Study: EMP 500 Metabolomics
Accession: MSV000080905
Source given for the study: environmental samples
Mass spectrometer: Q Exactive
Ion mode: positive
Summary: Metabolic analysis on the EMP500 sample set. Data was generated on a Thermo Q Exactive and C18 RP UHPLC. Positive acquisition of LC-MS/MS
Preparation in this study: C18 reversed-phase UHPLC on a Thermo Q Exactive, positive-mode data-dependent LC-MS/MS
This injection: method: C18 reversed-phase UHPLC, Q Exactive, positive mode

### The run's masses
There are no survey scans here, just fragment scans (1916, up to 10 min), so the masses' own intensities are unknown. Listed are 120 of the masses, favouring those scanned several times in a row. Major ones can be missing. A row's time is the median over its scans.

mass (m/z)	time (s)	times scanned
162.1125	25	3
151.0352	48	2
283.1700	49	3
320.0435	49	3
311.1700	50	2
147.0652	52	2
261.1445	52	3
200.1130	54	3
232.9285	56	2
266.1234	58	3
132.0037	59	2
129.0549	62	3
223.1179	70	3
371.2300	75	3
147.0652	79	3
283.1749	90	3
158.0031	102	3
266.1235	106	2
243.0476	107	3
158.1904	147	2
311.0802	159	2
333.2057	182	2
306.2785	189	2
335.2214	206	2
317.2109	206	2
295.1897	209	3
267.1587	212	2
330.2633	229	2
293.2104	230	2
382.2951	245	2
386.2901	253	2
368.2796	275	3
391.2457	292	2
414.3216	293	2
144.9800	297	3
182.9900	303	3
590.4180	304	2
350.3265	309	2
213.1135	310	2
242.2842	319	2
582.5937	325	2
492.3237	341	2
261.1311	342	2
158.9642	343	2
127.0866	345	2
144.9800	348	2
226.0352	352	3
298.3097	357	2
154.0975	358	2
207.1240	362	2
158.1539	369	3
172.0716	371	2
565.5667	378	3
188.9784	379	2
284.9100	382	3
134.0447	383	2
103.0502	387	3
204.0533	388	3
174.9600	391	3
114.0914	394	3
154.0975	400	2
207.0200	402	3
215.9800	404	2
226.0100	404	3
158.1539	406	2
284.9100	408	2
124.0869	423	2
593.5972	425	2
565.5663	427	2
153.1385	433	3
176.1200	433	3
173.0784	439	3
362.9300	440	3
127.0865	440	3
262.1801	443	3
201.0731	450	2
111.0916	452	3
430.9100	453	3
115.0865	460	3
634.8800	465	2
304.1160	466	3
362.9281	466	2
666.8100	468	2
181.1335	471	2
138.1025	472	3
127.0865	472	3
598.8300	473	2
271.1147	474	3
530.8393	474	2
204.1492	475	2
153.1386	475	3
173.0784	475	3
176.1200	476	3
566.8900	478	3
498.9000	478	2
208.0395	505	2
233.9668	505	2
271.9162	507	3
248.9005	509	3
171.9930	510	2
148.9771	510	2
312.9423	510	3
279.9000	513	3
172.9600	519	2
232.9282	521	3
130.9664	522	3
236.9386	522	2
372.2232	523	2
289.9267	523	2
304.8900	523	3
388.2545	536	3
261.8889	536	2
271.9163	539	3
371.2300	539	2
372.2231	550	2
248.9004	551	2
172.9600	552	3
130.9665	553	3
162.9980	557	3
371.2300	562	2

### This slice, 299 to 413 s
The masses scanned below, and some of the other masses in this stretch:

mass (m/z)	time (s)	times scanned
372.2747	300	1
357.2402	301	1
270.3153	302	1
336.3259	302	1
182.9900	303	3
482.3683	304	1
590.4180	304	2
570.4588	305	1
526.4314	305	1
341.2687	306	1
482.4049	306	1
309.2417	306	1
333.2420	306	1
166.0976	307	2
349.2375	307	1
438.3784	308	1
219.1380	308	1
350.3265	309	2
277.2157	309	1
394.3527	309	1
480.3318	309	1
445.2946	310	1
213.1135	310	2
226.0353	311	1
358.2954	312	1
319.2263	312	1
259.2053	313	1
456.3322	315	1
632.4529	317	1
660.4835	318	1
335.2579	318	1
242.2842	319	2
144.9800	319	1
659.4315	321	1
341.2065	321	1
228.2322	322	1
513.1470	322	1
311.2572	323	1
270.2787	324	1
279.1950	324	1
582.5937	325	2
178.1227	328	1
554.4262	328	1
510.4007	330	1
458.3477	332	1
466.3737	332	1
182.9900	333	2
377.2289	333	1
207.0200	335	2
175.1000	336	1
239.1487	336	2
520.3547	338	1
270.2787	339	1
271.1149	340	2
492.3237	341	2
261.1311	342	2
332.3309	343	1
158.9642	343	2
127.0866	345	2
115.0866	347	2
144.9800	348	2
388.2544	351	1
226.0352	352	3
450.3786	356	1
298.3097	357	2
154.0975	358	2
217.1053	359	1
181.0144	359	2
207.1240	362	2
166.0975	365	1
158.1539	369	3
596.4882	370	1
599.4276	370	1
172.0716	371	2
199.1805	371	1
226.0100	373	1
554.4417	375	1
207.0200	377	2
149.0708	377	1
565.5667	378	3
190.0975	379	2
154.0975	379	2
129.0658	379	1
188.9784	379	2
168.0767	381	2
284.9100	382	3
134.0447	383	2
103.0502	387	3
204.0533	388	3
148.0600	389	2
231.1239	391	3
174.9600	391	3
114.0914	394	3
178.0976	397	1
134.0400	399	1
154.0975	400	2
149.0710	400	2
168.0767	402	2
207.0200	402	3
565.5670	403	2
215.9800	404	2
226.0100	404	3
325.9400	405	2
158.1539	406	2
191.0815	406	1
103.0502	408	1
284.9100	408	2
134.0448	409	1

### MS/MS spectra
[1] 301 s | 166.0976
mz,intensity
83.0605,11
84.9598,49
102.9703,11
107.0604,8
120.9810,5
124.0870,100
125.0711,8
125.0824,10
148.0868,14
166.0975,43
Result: Ion formula probably C8H12N3O+.
Annotated peaks: 166.0975 = C8H12N3O+ precursor; 148.0868 = C8H10N3+ (loss of H2O); 125.0711 = C6H9N2O+ (loss of C2H3N); 124.0870 = C6H10N3+ (loss of C2H2O); 107.0604 = C6H7N2+ (loss of C2H5NO); 83.0605 = C4H7N2+ (loss of C4H5NO)
Ranked candidates for C8H11N3O [M+H]+: N-(4,6-dimethylpyrimidin-2-yl)acetamide, CC(=O)Nc1nc(C)cc(C)n1 (4%); 1-(4,6-dimethyl-1,3,5-triazin-2-yl)propan-2-one, CC(=O)Cc1nc(C)nc(C)n1 (3%); N-(2,6-dimethylpyrimidin-4-yl)acetamide, CC(=O)Nc1cc(C)nc(C)n1 (in silico) (3%); other (90%)

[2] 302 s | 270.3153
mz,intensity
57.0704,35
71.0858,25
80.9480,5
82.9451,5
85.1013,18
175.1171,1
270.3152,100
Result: Composition C18H40N+; not identified further. Likely class: Organonitrogen compounds.
Annotated peaks: 270.3152 = C18H40N+ precursor; 85.1013 = C6H13+; 71.0858 = C5H11+; 57.0704 = C4H9+

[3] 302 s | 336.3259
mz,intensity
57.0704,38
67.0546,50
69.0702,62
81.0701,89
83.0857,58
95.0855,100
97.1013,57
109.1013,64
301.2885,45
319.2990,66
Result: C22H42NO+; most likely C22H41NO as [M+H]+. No structure assigned.
Annotated peaks: 319.2990 = C22H39O+ (loss of NH3); 301.2885 = C22H37+ (loss of H2O + NH3); 109.1013 = C8H13+; 97.1013 = C7H13+; 95.0855 = C7H11+; 83.0857 = C6H11+; 81.0701 = C6H9+; 69.0702 = C5H9+; 67.0546 = C5H7+; 57.0704 = C4H9+

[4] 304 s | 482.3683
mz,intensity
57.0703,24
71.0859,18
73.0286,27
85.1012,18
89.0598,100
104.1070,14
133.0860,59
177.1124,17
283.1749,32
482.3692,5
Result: Composition C24H52NO8+; not identified further. Likely class: Carboxylic acids and derivatives.
Annotated peaks: 482.3692 = C24H52NO8+ precursor; 283.1749 = C12H27O7+; 177.1124 = C8H17O4+; 133.0860 = C6H13O3+; 89.0598 = C4H9O2+; 85.1012 = C6H13+; 73.0286 = C3H5O2+; 71.0859 = C5H11+; 57.0703 = C4H9+

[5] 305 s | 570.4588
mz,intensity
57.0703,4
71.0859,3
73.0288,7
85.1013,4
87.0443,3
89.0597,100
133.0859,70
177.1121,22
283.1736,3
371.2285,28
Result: C29H64NO9+; most likely C29H60O9 as [M+NH4]+. No structure assigned. Likely class: Organooxygen compounds.
Annotated peaks: 371.2285 = C16H35O9+; 177.1121 = C8H17O4+; 133.0859 = C6H13O3+; 89.0597 = C4H9O2+; 85.1013 = C6H13+; 73.0288 = C3H5O2+
Ranked candidates for C29H60O9 [M+NH4]+: CCCCCCCCCCCC(C)OCCOCCOCCOCCOCCOCCOCCOCCO (26%); CCCCCCCCCCCCCOCCOCCOCCOCCOCCOCCOCCOCCO (14%); CCCCCCCCCCC(CC)OCCOCCOCCOCCOCCOCCOCCOCCO (in silico) (4%); CCCCCCC(CCCCCC)OCCOCCOCCOCCOCCOCCOCCOCCO (in silico) (3%); other (53%)

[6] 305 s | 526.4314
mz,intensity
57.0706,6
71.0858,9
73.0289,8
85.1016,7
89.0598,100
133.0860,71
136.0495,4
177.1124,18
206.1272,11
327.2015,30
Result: C27H60NO8+; most likely C27H56O8 as [M+NH4]+. No structure assigned.
Annotated peaks: 327.2015 = C14H31O8+; 85.1016 = C6H13+; 73.0289 = C3H5O2+; 71.0858 = C5H11+; 57.0706 = C4H9+
Ranked candidates for C27H56O8 [M+NH4]+: CCCCCCCCCCCCCOCCOCCOCCOCCOCCOCCOCCO (19%); CCCCCCCCCCCC(C)OCCOCCOCCOCCOCCOCCOCCO (in silico) (10%); other (71%)

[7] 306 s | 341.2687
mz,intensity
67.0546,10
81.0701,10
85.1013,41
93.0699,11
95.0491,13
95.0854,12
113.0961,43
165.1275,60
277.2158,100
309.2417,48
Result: C20H37O4+; most likely C20H36O4 as [M+H]+. No structure assigned.
Annotated peaks: 309.2417 = C19H33O3+ (loss of CH4O); 277.2158 = C18H29O2+; 165.1275 = C11H17O+; 113.0961 = C7H13O+; 95.0854 = C7H11+; 95.0491 = C6H7O+; 93.0699 = C7H9+; 85.1013 = C6H13+; 81.0701 = C6H9+; 67.0546 = C5H7+

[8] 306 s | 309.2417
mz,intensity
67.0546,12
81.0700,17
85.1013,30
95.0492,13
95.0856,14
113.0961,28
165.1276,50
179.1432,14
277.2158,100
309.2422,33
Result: Composition C19H33O3+; not identified further. Likely class: Fatty Acyls.
Annotated peaks: 309.2422 = C19H33O3+ precursor; 277.2158 = C18H29O2+ (loss of CH4O); 179.1432 = C12H19O+; 165.1276 = C11H17O+; 113.0961 = C7H13O+; 95.0856 = C7H11+; 95.0492 = C6H7O+; 85.1013 = C6H13+; 81.0700 = C6H9+; 67.0546 = C5H7+

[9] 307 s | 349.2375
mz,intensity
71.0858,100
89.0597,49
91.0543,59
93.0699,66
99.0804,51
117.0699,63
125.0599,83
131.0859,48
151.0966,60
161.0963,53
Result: Composition C21H33O4+; not identified further.
Annotated peaks: 161.0963 = C11H13O+; 151.0966 = C6H15O4+; 131.0859 = C10H11+; 125.0599 = C7H9O2+; 117.0699 = C9H9+; 99.0804 = C6H11O+; 93.0699 = C7H9+; 91.0543 = C7H7+; 71.0858 = C5H11+

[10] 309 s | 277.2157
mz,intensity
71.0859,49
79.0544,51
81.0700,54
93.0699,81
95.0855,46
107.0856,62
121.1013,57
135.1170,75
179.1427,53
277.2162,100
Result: Composition C18H29O2+; not identified further.
Annotated peaks: 277.2162 = C18H29O2+ precursor; 179.1427 = C12H19O+ (loss of C6H10O); 135.1170 = C10H15+; 121.1013 = C9H13+; 107.0856 = C8H11+; 95.0855 = C7H11+; 93.0699 = C7H9+; 81.0700 = C6H9+; 79.0544 = C6H7+; 71.0859 = C5H11+

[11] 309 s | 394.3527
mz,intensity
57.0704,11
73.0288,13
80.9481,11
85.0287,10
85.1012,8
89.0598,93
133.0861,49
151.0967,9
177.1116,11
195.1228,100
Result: C21H48NO5+; most likely C21H44O5 as [M+NH4]+. No structure assigned. Likely class: Organooxygen compounds.
Annotated peaks: 195.1228 = C8H19O5+; 151.0967 = C6H15O4+; 85.1012 = C6H13+; 85.0287 = C4H5O2+; 73.0288 = C3H5O2+; 57.0704 = C4H9+
Ranked candidates for C21H44O5 [M+NH4]+: 2-[2-[2-(2-tridecoxyethoxy)ethoxy]ethoxy]ethanol, CCCCCCCCCCCCCOCCOCCOCCOCCO (13%); 2-[2-[2-(2-tridecan-7-yloxyethoxy)ethoxy]ethoxy]ethanol, CCCCCCC(CCCCCC)OCCOCCOCCOCCO (6%); CCCCCCCCCCCC(C)OCCOCCOCCOCCO (in silico) (4%); other (77%)

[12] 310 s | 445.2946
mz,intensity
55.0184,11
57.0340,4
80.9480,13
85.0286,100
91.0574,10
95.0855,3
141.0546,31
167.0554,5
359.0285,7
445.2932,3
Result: Composition C27H41O5+; not identified further.
Annotated peaks: 445.2932 = C27H41O5+ precursor; 141.0546 = C7H9O3+; 85.0286 = C4H5O2+; 55.0184 = C3H3O+

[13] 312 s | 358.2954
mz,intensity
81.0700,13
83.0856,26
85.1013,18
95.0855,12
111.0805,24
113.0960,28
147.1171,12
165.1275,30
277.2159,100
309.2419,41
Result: Composition C20H40NO4+; not identified further.
Annotated peaks: 309.2419 = C19H33O3+; 277.2159 = C18H29O2+; 165.1275 = C11H17O+; 147.1171 = C11H15+; 113.0960 = C7H13O+; 111.0805 = C7H11O+; 95.0855 = C7H11+; 85.1013 = C6H13+; 83.0856 = C6H11+; 81.0700 = C6H9+

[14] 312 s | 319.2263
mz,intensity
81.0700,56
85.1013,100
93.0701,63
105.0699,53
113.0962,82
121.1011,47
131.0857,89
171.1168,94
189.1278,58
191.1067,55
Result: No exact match. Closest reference: FA 20:4;O ([M+H-H2O]+ 303.2319), shifted by +15.9949 (+O). Ion formula C20H31O3+. The link is tentative.
Annotated peaks: 189.1278 = C13H17O+; 171.1168 = C13H15+; 131.0857 = C10H11+; 121.1011 = C9H13+; 105.0699 = C8H9+; 93.0701 = C7H9+; 81.0700 = C6H9+

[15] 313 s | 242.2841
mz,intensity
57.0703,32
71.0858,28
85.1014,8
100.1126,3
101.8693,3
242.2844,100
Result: Composition C16H36N+; not identified further. Likely class: Organonitrogen compounds.
Annotated peaks: 242.2844 = C16H36N+ precursor; 100.1126 = C6H14N+; 85.1014 = C6H13+; 71.0858 = C5H11+; 57.0703 = C4H9+

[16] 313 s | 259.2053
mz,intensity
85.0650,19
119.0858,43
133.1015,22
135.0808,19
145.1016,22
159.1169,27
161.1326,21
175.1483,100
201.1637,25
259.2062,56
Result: Composition C18H27O+; not identified further. Likely class: Prenol lipids.
Annotated peaks: 259.2062 = C18H27O+ precursor; 201.1637 = C15H21+ (loss of C3H6O); 175.1483 = C13H19+ (loss of C5H8O); 161.1326 = C12H17+ (loss of C6H10O); 159.1169 = C12H15+; 145.1016 = C11H13+; 135.0808 = C9H11O+; 133.1015 = C10H13+; 119.0858 = C9H11+; 85.0650 = C5H9O+

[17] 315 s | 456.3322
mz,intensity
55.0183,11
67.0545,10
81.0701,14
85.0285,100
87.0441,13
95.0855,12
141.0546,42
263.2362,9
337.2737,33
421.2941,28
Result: Ion formula probably C25H46NO6+.
Annotated peaks: 421.2941 = C25H41O5+ (loss of H2O + NH3); 337.2737 = C21H37O3+; 263.2362 = C18H31O+; 141.0546 = C7H9O3+; 95.0855 = C7H11+; 87.0441 = C4H7O2+; 85.0285 = C4H5O2+; 81.0701 = C6H9+; 67.0545 = C5H7+; 55.0183 = C3H3O+

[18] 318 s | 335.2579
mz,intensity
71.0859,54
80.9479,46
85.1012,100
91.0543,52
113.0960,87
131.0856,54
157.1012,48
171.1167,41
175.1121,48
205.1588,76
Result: Composition C21H35O3+; not identified further.
Annotated peaks: 205.1588 = C14H21O+; 175.1121 = C12H15O+; 171.1167 = C13H15+; 157.1012 = C12H13+; 131.0856 = C10H11+; 113.0960 = C7H13O+; 91.0543 = C7H7+; 85.1012 = C6H13+; 71.0859 = C5H11+

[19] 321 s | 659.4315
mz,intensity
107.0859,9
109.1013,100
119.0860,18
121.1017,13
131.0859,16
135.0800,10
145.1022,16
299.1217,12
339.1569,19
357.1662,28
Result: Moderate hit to Fucoxanthin, CC(=O)OC1CC(C)(C)C(=C=CC(C)=CC=CC(C)=CC=CC=C(C)C=CC=C(C)C(=O)CC23OC2(C)CC(O)CC3(C)C)C(C)(O)C1; C42H58O6 as [M+H]+. The formula is firmer than the structure.
Annotated peaks: 145.1022 = C11H13+; 135.0800 = C9H11O+; 131.0859 = C10H11+; 121.1017 = C9H13+; 119.0860 = C9H11+; 109.1013 = C8H13+; 107.0859 = C8H11+

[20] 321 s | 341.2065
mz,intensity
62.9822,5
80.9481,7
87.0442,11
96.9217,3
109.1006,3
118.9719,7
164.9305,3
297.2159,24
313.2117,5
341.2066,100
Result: Neutral losses: CO to 313.2117, CO2 to 297.2159. Fragments with one fitting formula: 109.1006 C8H13+, 87.0442 C4H7O2+. No formula scored well. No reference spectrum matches.

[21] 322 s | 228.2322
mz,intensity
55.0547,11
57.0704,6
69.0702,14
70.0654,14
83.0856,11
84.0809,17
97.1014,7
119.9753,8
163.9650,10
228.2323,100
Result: Composition C14H30NO+; not identified further.
Annotated peaks: 228.2323 = C14H30NO+ precursor; 97.1014 = C7H13+; 84.0809 = C5H10N+; 83.0856 = C6H11+; 70.0654 = C4H8N+; 69.0702 = C5H9+; 57.0704 = C4H9+; 55.0547 = C4H7+

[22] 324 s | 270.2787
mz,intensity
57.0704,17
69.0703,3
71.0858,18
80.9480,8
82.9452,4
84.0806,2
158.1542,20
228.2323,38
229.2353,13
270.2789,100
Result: C17H36NO+; most likely C17H35NO as [M+H]+. No structure assigned.
Annotated peaks: 270.2789 = C17H36NO+ precursor; 228.2323 = C14H30NO+ (loss of C3H6); 158.1542 = C9H20NO+; 84.0806 = C5H10N+; 71.0858 = C5H11+; 69.0703 = C5H9+; 57.0704 = C4H9+

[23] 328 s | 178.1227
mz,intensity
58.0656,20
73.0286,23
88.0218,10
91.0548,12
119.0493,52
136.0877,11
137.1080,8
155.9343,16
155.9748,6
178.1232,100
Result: Composition C11H16NO+; not identified further.
Annotated peaks: 178.1232 = C11H16NO+ precursor; 136.0877 = C9H12O+•; 119.0493 = C8H7O+ (loss of C3H9N); 91.0548 = C7H7+ (loss of C4H9NO); 58.0656 = C3H8N+
Ranked candidates for C11H16NO [M]+: trimethyl(phenacyl)azanium, C[N+](C)(C)CC(=O)c1ccccc1 (40%); (2-formylphenyl)methyl-trimethylazanium, C[N+](C)(C)Cc1ccccc1C=O (14%); (3-formylphenyl)methyl-trimethylazanium, C[N+](C)(C)Cc1cccc(C=O)c1 (10%); (4-formylphenyl)methyl-trimethylazanium, C[N+](C)(C)Cc1ccc(C=O)cc1 (3%); other (33%)

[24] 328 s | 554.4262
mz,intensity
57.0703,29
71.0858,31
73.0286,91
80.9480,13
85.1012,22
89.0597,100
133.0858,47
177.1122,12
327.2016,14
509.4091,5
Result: C28H60NO9+; most likely C28H56O9 as [M+NH4]+. No structure assigned.
Annotated peaks: 327.2016 = C14H31O8+; 177.1122 = C8H17O4+; 133.0858 = C6H13O3+; 89.0597 = C4H9O2+; 85.1012 = C6H13+; 73.0286 = C3H5O2+; 71.0858 = C5H11+; 57.0703 = C4H9+
Ranked candidates for C28H56O9 [M+NH4]+: CCCCCCCCCCCCCC(=O)OCCOCCOCCOCCOCCOCCOCCO (25%); other (75%)

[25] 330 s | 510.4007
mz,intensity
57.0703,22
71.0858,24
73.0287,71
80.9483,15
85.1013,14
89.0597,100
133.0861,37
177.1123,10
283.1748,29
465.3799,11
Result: C26H56NO8+; most likely C26H52O8 as [M+NH4]+. No structure assigned.
Annotated peaks: 465.3799 = C25H53O7+ (loss of CH3NO); 283.1748 = C12H27O7+; 177.1123 = C8H17O4+; 133.0861 = C6H13O3+; 89.0597 = C4H9O2+; 85.1013 = C6H13+; 73.0287 = C3H5O2+; 71.0858 = C5H11+; 57.0703 = C4H9+
Ranked candidates for C26H52O8 [M+NH4]+: CCCCCCCCCCCCCOCCOCCOCCOCCOCCOCCOC=O (in silico) (5%); CCCCCCCCCCCCCC(=O)OCCOCCOCCOCCOCCOCCO (5%); other (90%)

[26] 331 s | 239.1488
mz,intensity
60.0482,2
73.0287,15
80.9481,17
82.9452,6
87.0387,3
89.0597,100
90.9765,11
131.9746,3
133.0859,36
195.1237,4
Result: [M+H]+ of C10H22O6: pentaethylene glycol, OCCOCCOCCOCCOCCO. Likely class: Organooxygen compounds.
Annotated peaks: 195.1237 = C8H19O5+ (loss of C2H4O); 133.0859 = C6H13O3+; 89.0597 = C4H9O2+; 73.0287 = C3H5O2+
Ranked candidates for C10H22O6 [M+H]+: pentaethylene glycol, OCCOCCOCCOCCOCCO (91%); other (9%)

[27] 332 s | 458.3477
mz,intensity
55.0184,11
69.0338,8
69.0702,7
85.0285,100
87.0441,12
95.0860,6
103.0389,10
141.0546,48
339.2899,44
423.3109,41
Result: C25H48NO6+; most likely C25H44O6 as [M+NH4]+. No structure assigned. Likely class: Glycerolipids.
Annotated peaks: 423.3109 = C25H43O5+ (loss of H2O + NH3); 339.2899 = C21H39O3+; 141.0546 = C7H9O3+; 103.0389 = C4H7O3+; 95.0860 = C7H11+; 87.0441 = C4H7O2+; 85.0285 = C4H5O2+; 69.0702 = C5H9+; 69.0338 = C4H5O+; 55.0184 = C3H3O+

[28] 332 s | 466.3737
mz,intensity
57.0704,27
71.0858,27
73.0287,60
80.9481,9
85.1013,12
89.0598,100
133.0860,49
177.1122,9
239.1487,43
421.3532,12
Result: C24H52NO7+; most likely C24H48O7 as [M+NH4]+. No structure assigned. Likely class: Carboxylic acids and derivatives.
Annotated peaks: 421.3532 = C23H49O6+ (loss of CH3NO); 239.1487 = C10H23O6+; 85.1013 = C6H13+; 73.0287 = C3H5O2+; 71.0858 = C5H11+; 57.0704 = C4H9+
Ranked candidates for C24H48O7 [M+NH4]+: CCCCCCCCCCCCCC(=O)OCCOCCOCCOCCOCCO (7%); CCCCCCCCCCCCCOCCOCCOCCOCCOCCOC=O (in silico) (7%); CCCCCCCCCCCCOCCOCCOCCOCCOCCOC(C)=O (4%); other (82%)

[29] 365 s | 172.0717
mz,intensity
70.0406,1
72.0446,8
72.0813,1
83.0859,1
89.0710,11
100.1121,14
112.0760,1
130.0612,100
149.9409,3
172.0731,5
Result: C6H10N3O3+; most likely C6H9N3O3 as [M+H]+. No structure assigned.
Annotated peaks: 172.0731 = C6H10N3O3+ precursor; 130.0612 = C4H8N3O2+ (loss of C2H2O); 89.0710 = C3H9N2O+ (loss of C3HNO2); 72.0446 = C3H6NO+
Ranked candidates for C6H9N3O3 [M+H]+: 1-[2-(nitromethylidene)imidazolidin-1-yl]ethanone, CC(=O)N1CCNC1=C[N+](=O)[O-] (11%); other (89%)

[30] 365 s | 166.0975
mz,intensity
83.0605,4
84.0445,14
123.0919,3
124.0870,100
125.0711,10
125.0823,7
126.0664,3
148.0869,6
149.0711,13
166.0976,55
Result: Composition C8H12N3O+; not identified further.
Annotated peaks: 166.0976 = C8H12N3O+ precursor; 149.0711 = C8H9N2O+ (loss of NH3); 148.0869 = C8H10N3+ (loss of H2O); 125.0711 = C6H9N2O+ (loss of C2H3N); 124.0870 = C6H10N3+ (loss of C2H2O); 84.0445 = C4H6NO+ (loss of C4H6N2); 83.0605 = C4H7N2+ (loss of C4H5NO)

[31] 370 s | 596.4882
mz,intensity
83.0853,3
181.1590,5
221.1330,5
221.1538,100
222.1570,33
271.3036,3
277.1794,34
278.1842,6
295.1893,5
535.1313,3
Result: Ion formula probably C35H66NO6+.
Annotated peaks: 295.1893 = C17H27O4+; 277.1794 = C17H25O3+; 221.1538 = C14H21O2+; 221.1330 = C17H17+; 181.1590 = C12H21O+
Ranked candidates for C35H62O6 [M+NH4]+: Neoannonin, CCCCCCCCCCC(O)C1CCC(C2CCC(C(O)CCCCCCCCCCC3=CC(C)OC3=O)O2)O1 (6%); CCCCCCCCCCCCCCCCCCOC(=O)CC1OC2OC3(C)CCC4C(C)CCC(C1C)C24OO3 (6%); Corossolone, CCCCCCCCCCCCC(O)C1CCC(C(O)CCCCC(=O)CCCCCCCC2=CC(C)OC2=O)O1 (5%); rollidecin C, CCCCCCCCCCCCC(O)C1CCC(C2CCC(CCCCCCCC(O)CC3=CC(C)OC3=O)O2)O1 (4%); CCC(CCC(C)C1CCC2C3CCC4CC(OC5OC(CO)C(O)C(O)C5O)CCC4(C)C3CCC12C)C(C)C (4%); other (75%)

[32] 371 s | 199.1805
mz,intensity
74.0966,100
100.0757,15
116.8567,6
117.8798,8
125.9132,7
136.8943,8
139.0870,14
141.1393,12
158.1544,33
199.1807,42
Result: Composition C11H23N2O+; not identified further.
Annotated peaks: 199.1807 = C11H23N2O+ precursor; 158.1544 = C9H20NO+ (loss of C2H3N); 141.1393 = C8H17N2+ (loss of C3H6O); 100.0757 = C5H10NO+ (loss of C6H13N); 74.0966 = C4H12N+

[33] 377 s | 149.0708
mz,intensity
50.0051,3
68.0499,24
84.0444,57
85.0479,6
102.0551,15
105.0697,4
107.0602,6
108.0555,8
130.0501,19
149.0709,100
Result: Composition C8H9N2O+; not identified further.
Annotated peaks: 149.0709 = C8H9N2O+ precursor; 107.0602 = C6H7N2+ (loss of C2H2O); 84.0444 = C4H6NO+ (loss of C4H3N); 68.0499 = C4H6N+ (loss of C4H3NO)

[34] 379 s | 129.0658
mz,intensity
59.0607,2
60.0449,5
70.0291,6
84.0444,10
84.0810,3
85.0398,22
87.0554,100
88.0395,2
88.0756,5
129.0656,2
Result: Composition C5H9N2O2+; not identified further.
Annotated peaks: 129.0656 = C5H9N2O2+ precursor; 87.0554 = C3H7N2O+ (loss of C2H2O); 85.0398 = C3H5N2O+ (loss of C2H4O); 84.0444 = C4H6NO+ (loss of CH3NO); 70.0291 = C3H4NO+ (loss of C2H5NO); 60.0449 = C2H6NO+ (loss of C3H3NO)

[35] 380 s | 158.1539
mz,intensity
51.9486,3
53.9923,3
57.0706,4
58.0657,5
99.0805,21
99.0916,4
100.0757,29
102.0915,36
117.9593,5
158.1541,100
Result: C9H20NO+; most likely C9H19NO as [M+H]+. No structure assigned.
Annotated peaks: 158.1541 = C9H20NO+ precursor; 102.0915 = C5H12NO+ (loss of C4H8); 100.0757 = C5H10NO+ (loss of C4H10); 99.0805 = C6H11O+ (loss of C3H9N); 58.0657 = C3H8N+; 57.0706 = C4H9+
Ranked candidates for C9H19NO [M+H]+: N,N-dibutylformamide, CCCCN(C=O)CCCC (8%); N-heptylacetamide, CCCCCCCNC(C)=O (5%); 3-methyl-N-propylpentanamide, CCCNC(=O)CC(C)CC (5%); other (82%)

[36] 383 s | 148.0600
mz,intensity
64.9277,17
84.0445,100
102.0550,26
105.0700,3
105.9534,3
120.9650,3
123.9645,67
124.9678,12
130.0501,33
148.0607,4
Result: [M+H]+ of C5H9NO4: glutamic acid, NC(CCC(=O)O)C(=O)O. Likely class: Carboxylic acids and derivatives.
Annotated peaks: 148.0607 = C5H10NO4+ precursor; 130.0501 = C5H8NO3+ (loss of H2O); 102.0550 = C4H8NO2+ (loss of CH2O2); 84.0445 = C4H6NO+ (loss of CH2O2 + H2O)
Ranked candidates for C5H9NO4 [M+H]+: glutamic acid, NC(CCC(=O)O)C(=O)O (95%); other (5%)

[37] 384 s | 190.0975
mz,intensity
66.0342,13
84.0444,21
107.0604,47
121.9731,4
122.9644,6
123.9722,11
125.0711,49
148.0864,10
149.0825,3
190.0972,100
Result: C10H12N3O+; most likely C10H11N3O as [M+H]+. No structure assigned.
Annotated peaks: 190.0972 = C10H12N3O+ precursor; 148.0864 = C8H10N3+ (loss of C2H2O); 125.0711 = C6H9N2O+ (loss of C4H3N); 107.0604 = C6H7N2+ (loss of C4H5NO); 84.0444 = C4H6NO+; 66.0342 = C4H4N+
Ranked candidates for C10H11N3O [M+H]+: Cc1cc(C)n2c(=O)cc(C)nc2n1 (in silico) (20%); other (80%)

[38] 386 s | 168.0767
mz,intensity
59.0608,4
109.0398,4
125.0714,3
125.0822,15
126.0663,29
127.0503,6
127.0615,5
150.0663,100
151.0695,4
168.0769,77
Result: C7H10N3O2+; most likely C7H9N3O2 as [M+H]+. No structure assigned.
Annotated peaks: 168.0769 = C7H10N3O2+ precursor; 150.0663 = C7H8N3O+ (loss of H2O); 127.0503 = C5H7N2O2+ (loss of C2H3N); 126.0663 = C5H8N3O+ (loss of C2H2O)
Ranked candidates for C7H9N3O2 [M+H]+: N-(6-methoxypyrimidin-4-yl)acetamide, COc1cc(NC(C)=O)ncn1 (6%); CC(=O)c1c(N)nc(C)[nH]c1=O (in silico) (4%); N-(2-methyl-6-oxo-1H-pyrimidin-4-yl)acetamide, CC(=O)Nc1cc(=O)[nH]c(C)n1 (in silico) (3%); other (87%)

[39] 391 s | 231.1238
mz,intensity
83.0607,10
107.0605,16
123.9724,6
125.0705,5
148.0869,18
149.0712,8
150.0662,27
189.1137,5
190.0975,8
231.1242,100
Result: C12H15N4O+; most likely C12H14N4O as [M+H]+. No structure assigned.
Annotated peaks: 231.1242 = C12H15N4O+ precursor; 190.0975 = C10H12N3O+ (loss of C2H3N); 189.1137 = C10H13N4+ (loss of C2H2O); 150.0662 = C7H8N3O+ (loss of C5H7N); 149.0712 = C8H9N2O+ (loss of C4H6N2); 148.0869 = C8H10N3+ (loss of C4H5NO); 125.0705 = C6H9N2O+; 107.0605 = C6H7N2+; 83.0607 = C4H7N2+
Ranked candidates for C12H14N4O [M+H]+: Cc1cc(-n2c(C)nc(C)cc2=O)nc(C)n1 (in silico) (6%); Cc1cc(N2N=C(C3CC3)CC2=O)nc(C)n1 (4%); other (90%)

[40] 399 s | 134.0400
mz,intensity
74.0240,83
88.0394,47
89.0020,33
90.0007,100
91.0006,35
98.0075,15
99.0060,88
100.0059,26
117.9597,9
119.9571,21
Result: No formula scored well. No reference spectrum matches.

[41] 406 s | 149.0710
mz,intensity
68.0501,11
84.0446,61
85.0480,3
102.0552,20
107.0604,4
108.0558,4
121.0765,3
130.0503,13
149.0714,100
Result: Composition C8H9N2O+; not identified further.
Annotated peaks: 149.0714 = C8H9N2O+ precursor; 121.0765 = C7H9N2+ (loss of CO); 107.0604 = C6H7N2+ (loss of C2H2O); 84.0446 = C4H6NO+ (loss of C4H3N); 68.0501 = C4H6N+ (loss of C4H3NO)

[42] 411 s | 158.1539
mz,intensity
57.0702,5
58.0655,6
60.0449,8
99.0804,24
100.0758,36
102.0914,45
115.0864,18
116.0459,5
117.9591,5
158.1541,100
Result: C9H20NO+; most likely C9H19NO as [M+H]+. No structure assigned.
Annotated peaks: 158.1541 = C9H20NO+ precursor; 102.0914 = C5H12NO+ (loss of C4H8); 100.0758 = C5H10NO+ (loss of C4H10); 99.0804 = C6H11O+ (loss of C3H9N); 60.0449 = C2H6NO+ (loss of C7H14); 58.0655 = C3H8N+; 57.0702 = C4H9+
Ranked candidates for C9H19NO [M+H]+: N,N-dibutylformamide, CCCCN(C=O)CCCC (8%); N-heptylacetamide, CCCCCCCNC(C)=O (5%); 3-methyl-N-propylpentanamide, CCCNC(=O)CC(C)CC (5%); other (82%)

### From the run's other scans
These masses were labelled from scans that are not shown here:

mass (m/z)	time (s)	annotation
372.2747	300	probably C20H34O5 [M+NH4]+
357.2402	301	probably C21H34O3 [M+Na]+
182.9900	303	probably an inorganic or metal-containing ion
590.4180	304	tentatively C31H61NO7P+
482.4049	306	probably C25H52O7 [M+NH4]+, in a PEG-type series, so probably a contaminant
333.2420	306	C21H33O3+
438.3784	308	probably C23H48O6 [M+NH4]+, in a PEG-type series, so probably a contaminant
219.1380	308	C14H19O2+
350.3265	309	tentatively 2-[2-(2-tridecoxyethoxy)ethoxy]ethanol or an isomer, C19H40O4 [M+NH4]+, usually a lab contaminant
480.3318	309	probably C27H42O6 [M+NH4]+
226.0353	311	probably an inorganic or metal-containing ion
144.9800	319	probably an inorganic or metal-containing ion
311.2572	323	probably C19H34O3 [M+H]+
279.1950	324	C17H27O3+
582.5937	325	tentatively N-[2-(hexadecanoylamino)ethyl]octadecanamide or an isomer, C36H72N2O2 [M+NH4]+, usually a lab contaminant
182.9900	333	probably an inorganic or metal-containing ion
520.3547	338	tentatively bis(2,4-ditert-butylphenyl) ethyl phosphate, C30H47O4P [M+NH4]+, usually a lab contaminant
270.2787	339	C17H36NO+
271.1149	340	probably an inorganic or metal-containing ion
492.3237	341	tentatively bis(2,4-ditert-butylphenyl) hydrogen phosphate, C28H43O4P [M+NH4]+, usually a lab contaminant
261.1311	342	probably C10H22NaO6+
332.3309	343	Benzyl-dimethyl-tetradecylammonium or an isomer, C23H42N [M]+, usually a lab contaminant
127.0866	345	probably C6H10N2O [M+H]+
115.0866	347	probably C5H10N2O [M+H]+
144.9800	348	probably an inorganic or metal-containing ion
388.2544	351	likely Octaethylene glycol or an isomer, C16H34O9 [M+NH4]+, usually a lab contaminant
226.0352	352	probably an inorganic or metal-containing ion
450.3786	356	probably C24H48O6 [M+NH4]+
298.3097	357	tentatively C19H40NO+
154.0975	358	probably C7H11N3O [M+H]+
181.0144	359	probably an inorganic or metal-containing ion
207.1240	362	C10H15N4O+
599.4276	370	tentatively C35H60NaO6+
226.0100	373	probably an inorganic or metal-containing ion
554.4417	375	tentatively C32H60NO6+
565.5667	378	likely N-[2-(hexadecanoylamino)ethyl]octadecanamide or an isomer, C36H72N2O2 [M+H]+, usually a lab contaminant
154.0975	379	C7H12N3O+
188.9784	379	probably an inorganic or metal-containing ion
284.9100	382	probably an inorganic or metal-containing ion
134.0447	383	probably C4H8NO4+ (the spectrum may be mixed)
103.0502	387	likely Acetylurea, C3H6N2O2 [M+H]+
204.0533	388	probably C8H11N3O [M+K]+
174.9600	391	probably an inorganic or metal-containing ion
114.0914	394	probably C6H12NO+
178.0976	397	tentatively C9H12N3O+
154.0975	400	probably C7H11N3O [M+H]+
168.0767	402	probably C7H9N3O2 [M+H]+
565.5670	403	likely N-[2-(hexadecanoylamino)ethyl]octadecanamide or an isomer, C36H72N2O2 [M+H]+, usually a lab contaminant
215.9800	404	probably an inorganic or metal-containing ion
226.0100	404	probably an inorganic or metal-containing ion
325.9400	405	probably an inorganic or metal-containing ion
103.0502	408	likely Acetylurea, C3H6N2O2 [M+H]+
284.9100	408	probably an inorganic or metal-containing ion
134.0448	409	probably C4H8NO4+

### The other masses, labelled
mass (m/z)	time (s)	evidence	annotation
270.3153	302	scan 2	C18H40N+
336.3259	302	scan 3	probably C22H41NO [M+H]+
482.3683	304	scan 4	C24H52NO8+
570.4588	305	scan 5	probably C29H60O9 [M+NH4]+, in a PEG-type series, so probably a contaminant
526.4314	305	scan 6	probably C27H56O8 [M+NH4]+, in a PEG-type series, so probably a contaminant
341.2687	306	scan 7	probably C20H36O4 [M+H]+
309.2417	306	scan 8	C19H33O3+
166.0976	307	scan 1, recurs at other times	tentatively C8H12N3O+ (perhaps background, or a peak's tail)
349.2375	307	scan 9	C21H33O4+
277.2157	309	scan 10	C18H29O2+
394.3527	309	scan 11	probably C21H44O5 [M+NH4]+, in a PEG-type series, so probably a contaminant
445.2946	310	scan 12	C27H41O5+
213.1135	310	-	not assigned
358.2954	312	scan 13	C20H40NO4+
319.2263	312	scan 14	C20H31O3+
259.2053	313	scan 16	C18H27O+
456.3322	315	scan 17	tentatively C25H46NO6+
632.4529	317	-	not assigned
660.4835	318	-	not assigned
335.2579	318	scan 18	C21H35O3+
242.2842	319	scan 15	C16H36N+
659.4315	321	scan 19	tentatively Fucoxanthin or an isomer, C42H58O6 [M+H]+
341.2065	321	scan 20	not assigned
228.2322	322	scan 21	C14H30NO+
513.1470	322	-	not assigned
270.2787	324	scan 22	probably C17H35NO [M+H]+
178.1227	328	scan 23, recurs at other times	C11H16NO+ (perhaps background, or a peak's tail)
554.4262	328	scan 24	probably C28H56O9 [M+NH4]+
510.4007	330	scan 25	probably C26H52O8 [M+NH4]+
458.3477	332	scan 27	probably C25H44O6 [M+NH4]+
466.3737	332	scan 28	probably C24H48O7 [M+NH4]+
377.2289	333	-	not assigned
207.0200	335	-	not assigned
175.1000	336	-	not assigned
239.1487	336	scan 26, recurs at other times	pentaethylene glycol, C10H22O6 [M+H]+, usually a lab contaminant (perhaps background, or a peak's tail)
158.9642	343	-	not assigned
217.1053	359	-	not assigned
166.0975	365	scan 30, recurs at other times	C8H12N3O+ (perhaps background, or a peak's tail)
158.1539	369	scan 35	probably C9H19NO [M+H]+
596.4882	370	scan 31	tentatively C35H66NO6+
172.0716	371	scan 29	probably C6H9N3O3 [M+H]+
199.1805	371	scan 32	C11H23N2O+
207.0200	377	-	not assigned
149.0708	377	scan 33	C8H9N2O+
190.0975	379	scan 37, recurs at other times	probably C10H11N3O [M+H]+ (perhaps background, or a peak's tail)
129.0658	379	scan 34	C5H9N2O2+
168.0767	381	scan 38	probably C7H9N3O2 [M+H]+
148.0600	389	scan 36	glutamic acid, C5H9NO4 [M+H]+
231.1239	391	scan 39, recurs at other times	probably C12H14N4O [M+H]+ (perhaps background, or a peak's tail)
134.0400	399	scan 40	not assigned
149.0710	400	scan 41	C8H9N2O+
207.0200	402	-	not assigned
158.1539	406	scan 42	probably C9H19NO [M+H]+
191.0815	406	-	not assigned